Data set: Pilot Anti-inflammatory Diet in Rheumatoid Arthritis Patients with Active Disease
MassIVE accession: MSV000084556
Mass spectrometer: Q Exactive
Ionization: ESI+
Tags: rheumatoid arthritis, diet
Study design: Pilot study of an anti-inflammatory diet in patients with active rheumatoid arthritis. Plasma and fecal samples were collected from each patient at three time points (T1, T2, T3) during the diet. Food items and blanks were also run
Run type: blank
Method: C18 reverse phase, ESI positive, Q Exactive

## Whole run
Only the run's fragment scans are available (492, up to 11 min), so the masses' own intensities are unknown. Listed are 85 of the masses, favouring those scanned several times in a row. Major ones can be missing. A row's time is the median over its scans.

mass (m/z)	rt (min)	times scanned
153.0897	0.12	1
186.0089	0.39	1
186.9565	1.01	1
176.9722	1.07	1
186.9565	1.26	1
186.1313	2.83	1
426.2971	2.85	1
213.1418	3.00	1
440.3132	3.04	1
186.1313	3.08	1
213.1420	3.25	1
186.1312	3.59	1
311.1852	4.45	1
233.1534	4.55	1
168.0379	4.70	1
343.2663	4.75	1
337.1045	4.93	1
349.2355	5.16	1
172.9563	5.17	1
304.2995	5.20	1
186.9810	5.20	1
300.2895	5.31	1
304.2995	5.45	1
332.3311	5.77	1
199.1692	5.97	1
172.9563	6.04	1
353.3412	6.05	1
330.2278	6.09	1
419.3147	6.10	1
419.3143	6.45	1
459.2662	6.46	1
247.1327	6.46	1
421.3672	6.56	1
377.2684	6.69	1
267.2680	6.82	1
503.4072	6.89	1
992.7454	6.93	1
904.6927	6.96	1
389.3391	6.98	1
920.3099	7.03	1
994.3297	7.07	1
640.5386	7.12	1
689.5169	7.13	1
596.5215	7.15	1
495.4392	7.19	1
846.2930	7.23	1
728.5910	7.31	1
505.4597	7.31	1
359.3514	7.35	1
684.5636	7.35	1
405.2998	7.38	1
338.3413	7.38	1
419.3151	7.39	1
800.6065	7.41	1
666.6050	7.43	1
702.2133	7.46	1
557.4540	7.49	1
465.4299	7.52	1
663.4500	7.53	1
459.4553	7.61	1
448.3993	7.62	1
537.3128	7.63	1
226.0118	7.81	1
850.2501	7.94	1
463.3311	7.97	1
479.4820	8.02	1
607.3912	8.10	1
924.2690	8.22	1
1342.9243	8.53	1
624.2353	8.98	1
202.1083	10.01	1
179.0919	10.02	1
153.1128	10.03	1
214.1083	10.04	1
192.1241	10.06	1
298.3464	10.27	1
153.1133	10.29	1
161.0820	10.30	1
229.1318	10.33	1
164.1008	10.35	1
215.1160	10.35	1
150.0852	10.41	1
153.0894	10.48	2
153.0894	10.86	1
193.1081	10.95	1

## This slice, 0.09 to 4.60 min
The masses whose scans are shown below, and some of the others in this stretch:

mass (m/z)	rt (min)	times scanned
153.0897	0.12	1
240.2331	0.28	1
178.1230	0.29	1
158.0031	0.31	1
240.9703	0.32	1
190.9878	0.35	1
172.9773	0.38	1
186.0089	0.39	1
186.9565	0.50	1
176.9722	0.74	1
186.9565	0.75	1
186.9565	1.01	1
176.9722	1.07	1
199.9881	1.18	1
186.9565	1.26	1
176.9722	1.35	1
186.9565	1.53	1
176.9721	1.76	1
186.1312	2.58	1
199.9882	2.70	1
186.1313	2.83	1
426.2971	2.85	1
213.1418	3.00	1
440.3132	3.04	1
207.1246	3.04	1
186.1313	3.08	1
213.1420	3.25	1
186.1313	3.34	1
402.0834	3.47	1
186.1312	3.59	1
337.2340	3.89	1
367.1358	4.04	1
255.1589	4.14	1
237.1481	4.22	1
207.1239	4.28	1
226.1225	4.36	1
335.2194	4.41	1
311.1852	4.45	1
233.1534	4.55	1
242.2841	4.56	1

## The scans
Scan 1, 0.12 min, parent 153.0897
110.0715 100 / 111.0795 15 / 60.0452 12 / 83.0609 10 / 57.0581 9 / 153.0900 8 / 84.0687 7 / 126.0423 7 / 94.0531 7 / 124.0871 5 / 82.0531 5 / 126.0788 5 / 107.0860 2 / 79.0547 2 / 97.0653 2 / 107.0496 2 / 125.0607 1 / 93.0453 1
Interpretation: Precursor loses C2H2O to 111.0795. Fragments with one fitting formula: 110.0715 C5H8N3+, 83.0609 C4H7N2+, 60.0452 C2H6NO+.

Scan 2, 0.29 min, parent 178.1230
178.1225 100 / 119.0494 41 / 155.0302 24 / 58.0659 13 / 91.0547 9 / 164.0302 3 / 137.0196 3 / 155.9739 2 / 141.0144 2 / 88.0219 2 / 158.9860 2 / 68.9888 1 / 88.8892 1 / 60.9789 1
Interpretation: Best ion formula, uncertain: C11H16NO+. This spectrum alone may not be enough to confirm it.
Assigned peaks:
  m/z 58.0659 C3H8N+
  m/z 91.0547 C7H7+
  m/z 119.0494 C8H7O+
  m/z 178.1225 precursor
Candidates for C11H16NO [M]+, with the chance of each:
  (2-formylphenyl)methyl-trimethylazanium, C[N+](C)(C)Cc1ccccc1C=O (16%)
  trimethyl(phenacyl)azanium, C[N+](C)(C)CC(=O)c1ccccc1 (10%)
  (3-formylphenyl)methyl-trimethylazanium, C[N+](C)(C)Cc1cccc(C=O)c1 (5%)
  (4-formylphenyl)methyl-trimethylazanium, C[N+](C)(C)Cc1ccc(C=O)cc1 (3%)
  other (66%)

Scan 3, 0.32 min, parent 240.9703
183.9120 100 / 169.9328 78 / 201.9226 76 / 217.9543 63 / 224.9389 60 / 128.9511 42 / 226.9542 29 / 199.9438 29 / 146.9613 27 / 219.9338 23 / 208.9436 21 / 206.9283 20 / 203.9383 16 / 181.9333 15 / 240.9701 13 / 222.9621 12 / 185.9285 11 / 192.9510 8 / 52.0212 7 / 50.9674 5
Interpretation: Reads as inorganic or metal-containing ion.

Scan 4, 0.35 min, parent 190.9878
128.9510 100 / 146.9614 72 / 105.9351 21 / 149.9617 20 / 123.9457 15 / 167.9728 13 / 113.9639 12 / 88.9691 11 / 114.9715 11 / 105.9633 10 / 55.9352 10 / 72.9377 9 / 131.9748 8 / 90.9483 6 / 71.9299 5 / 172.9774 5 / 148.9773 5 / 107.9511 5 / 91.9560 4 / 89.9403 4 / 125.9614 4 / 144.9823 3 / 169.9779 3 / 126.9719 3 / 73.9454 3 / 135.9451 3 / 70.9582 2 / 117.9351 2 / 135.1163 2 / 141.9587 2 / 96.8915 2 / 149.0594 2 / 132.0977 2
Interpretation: Reads as inorganic or metal-containing ion.

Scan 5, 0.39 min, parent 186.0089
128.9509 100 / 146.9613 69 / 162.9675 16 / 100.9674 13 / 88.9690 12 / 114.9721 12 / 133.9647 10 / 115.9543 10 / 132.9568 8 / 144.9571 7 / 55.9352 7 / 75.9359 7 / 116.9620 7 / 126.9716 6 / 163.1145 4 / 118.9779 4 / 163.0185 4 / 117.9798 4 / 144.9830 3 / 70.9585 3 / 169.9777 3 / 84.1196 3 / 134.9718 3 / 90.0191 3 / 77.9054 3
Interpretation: Reads as inorganic or metal-containing ion.

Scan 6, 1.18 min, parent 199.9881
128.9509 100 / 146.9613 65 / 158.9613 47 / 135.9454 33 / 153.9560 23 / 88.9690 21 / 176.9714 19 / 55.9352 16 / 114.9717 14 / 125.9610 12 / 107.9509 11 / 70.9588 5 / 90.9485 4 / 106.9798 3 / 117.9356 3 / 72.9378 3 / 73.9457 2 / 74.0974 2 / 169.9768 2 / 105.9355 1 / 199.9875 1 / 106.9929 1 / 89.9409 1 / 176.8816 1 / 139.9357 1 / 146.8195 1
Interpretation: Reads as inorganic or metal-containing ion.

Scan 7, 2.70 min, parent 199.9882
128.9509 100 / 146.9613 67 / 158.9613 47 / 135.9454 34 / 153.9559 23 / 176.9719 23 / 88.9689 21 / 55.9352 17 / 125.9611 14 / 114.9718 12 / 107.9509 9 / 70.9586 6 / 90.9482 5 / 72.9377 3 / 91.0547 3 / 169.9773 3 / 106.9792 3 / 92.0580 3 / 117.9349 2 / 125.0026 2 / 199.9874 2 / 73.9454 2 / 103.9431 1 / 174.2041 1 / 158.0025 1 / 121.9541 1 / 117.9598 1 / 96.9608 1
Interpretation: Reads as inorganic or metal-containing ion.

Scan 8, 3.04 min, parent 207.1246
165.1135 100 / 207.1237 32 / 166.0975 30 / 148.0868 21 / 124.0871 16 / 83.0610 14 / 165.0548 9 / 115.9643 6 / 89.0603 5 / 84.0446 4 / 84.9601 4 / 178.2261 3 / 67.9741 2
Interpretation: The ion is C10H15N4O+.
Assigned peaks:
  m/z 83.0610 C4H7N2+
  m/z 84.0446 C4H6NO+
  m/z 124.0871 C6H10N3+
  m/z 148.0868 C8H10N3+
  m/z 165.1135 C8H13N4+
  m/z 166.0975 C8H12N3O+
  m/z 207.1237 precursor

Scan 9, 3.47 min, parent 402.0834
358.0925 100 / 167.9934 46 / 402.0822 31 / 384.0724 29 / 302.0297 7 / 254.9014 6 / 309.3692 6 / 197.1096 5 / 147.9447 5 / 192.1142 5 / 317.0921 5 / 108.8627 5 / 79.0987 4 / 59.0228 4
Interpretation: Candidate ion formulas, none certain: C16H16F3N3O4P+ 0.89. If right, neutral C16H15F3N3O4P, [M+H]+.

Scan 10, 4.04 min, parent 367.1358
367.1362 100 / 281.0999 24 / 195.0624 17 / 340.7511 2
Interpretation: The ion is C16H24NaO8+.
Assigned peaks:
  m/z 195.0624 C8H12NaO4+
  m/z 281.0999 C12H18NaO6+
  m/z 367.1362 precursor

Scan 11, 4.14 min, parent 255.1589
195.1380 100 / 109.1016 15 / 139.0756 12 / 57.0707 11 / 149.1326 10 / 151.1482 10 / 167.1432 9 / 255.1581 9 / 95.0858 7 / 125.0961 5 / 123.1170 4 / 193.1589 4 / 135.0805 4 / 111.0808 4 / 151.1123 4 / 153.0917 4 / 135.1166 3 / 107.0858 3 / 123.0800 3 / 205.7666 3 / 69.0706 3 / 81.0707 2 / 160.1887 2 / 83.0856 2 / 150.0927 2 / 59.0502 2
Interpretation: Likely formula C14H22O4 ([M+H]+, ion C14H23O4+).
Assigned peaks:
  m/z 57.0707 C4H9+
  m/z 95.0858 C7H11+
  m/z 109.1016 C8H13+
  m/z 123.1170 C9H15+
  m/z 125.0961 C8H13O+
  m/z 139.0756 C8H11O2+
  m/z 149.1326 C11H17+
  m/z 151.1482 C11H19+
  m/z 167.1432 C11H19O+
  m/z 195.1380 C12H19O2+
  m/z 255.1581 precursor

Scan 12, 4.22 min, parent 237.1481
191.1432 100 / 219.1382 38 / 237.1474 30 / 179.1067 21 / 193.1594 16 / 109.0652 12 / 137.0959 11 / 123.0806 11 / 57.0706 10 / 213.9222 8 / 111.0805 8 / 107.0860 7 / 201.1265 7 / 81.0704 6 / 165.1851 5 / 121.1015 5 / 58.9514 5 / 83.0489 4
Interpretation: Likely formula C14H20O3 ([M+H]+, ion C14H21O3+).
Assigned peaks:
  m/z 57.0706 C4H9+
  m/z 81.0704 C6H9+
  m/z 83.0489 C5H7O+
  m/z 107.0860 C8H11+
  m/z 109.0652 C7H9O+
  m/z 111.0805 C7H11O+
  m/z 121.1015 C9H13+
  m/z 123.0806 C8H11O+
  m/z 137.0959 C9H13O+
  m/z 179.1067 C11H15O2+
  m/z 191.1432 C13H19O+
  m/z 193.1594 C13H21O+
  m/z 219.1382 C14H19O2+
  m/z 237.1474 precursor

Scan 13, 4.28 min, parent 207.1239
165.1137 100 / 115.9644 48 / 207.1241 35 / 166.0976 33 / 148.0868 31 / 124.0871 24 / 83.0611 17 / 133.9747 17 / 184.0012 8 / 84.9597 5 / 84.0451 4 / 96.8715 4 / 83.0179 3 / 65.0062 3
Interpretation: The ion is C10H15N4O+.
Assigned peaks:
  m/z 83.0611 C4H7N2+
  m/z 124.0871 C6H10N3+
  m/z 148.0868 C8H10N3+
  m/z 165.1137 C8H13N4+
  m/z 166.0976 C8H12N3O+
  m/z 207.1241 precursor

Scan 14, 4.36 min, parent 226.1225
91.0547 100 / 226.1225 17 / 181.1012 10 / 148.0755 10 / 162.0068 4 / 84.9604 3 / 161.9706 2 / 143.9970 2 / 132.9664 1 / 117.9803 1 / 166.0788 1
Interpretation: The ion is C15H16NO+.
Assigned peaks:
  m/z 91.0547 C7H7+
  m/z 148.0755 C9H10NO+
  m/z 181.1012 C14H13+
  m/z 226.1225 precursor

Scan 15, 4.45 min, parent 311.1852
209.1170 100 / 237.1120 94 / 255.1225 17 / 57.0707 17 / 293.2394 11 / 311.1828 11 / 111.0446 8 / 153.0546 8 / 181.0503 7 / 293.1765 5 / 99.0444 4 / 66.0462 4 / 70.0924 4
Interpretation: Likely formula C17H26O5 ([M+H]+, ion C17H27O5+).
Assigned peaks:
  m/z 57.0707 C4H9+
  m/z 99.0444 C5H7O2+
  m/z 111.0446 C6H7O2+
  m/z 153.0546 C8H9O3+
  m/z 181.0503 C9H9O4+
  m/z 209.1170 C12H17O3+
  m/z 237.1120 C13H17O4+
  m/z 255.1225 C13H19O5+
  m/z 311.1828 precursor

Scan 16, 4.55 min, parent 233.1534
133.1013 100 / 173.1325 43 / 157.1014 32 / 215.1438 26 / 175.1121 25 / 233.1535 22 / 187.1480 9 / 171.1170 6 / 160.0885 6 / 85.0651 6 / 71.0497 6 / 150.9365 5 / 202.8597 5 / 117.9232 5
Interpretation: The ion is C15H21O2+.
Assigned peaks:
  m/z 71.0497 C4H7O+
  m/z 85.0651 C5H9O+
  m/z 133.1013 C10H13+
  m/z 157.1014 C12H13+
  m/z 171.1170 C13H15+
  m/z 173.1325 C13H17+
  m/z 175.1121 C12H15O+
  m/z 187.1480 C14H19+
  m/z 215.1438 C15H19O+
  m/z 233.1535 precursor

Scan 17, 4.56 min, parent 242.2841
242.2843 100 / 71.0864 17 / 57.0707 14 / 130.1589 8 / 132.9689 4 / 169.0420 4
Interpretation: The ion is C16H36N+. Class: Organonitrogen compounds.
Assigned peaks:
  m/z 57.0707 C4H9+
  m/z 71.0864 C5H11+
  m/z 130.1589 C8H20N+
  m/z 242.2843 precursor

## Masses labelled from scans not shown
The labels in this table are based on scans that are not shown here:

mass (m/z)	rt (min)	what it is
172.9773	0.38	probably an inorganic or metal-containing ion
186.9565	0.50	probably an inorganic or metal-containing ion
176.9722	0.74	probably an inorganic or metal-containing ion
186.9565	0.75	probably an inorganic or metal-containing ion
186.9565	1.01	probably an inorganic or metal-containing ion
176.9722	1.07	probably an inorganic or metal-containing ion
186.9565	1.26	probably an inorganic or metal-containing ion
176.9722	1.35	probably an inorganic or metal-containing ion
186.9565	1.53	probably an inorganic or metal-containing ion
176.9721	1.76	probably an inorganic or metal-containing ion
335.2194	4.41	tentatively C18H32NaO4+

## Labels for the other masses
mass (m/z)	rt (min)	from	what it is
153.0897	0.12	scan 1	unassigned
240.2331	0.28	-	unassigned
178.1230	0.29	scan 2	tentatively C11H16NO+
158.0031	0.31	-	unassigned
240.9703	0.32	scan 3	probably an inorganic or metal-containing ion
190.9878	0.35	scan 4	probably an inorganic or metal-containing ion
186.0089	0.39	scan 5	probably an inorganic or metal-containing ion
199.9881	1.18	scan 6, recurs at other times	probably an inorganic or metal-containing ion (perhaps background, or a peak's tail)
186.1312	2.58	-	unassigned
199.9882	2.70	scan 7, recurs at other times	probably an inorganic or metal-containing ion (perhaps background, or a peak's tail)
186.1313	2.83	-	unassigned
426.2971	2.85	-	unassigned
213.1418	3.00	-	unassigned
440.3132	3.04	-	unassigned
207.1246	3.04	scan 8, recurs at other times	C10H15N4O+ (perhaps background, or a peak's tail)
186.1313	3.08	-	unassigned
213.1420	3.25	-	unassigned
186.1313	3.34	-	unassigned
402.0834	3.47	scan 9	unassigned
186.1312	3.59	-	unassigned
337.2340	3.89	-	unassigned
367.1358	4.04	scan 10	C16H24NaO8+
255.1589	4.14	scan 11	probably C14H22O4 [M+H]+
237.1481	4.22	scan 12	probably C14H20O3 [M+H]+
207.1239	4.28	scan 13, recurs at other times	C10H15N4O+ (perhaps background, or a peak's tail)
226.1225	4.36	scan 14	C15H16NO+
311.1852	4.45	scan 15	probably C17H26O5 [M+H]+
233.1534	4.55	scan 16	C15H21O2+
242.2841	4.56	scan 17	C16H36N+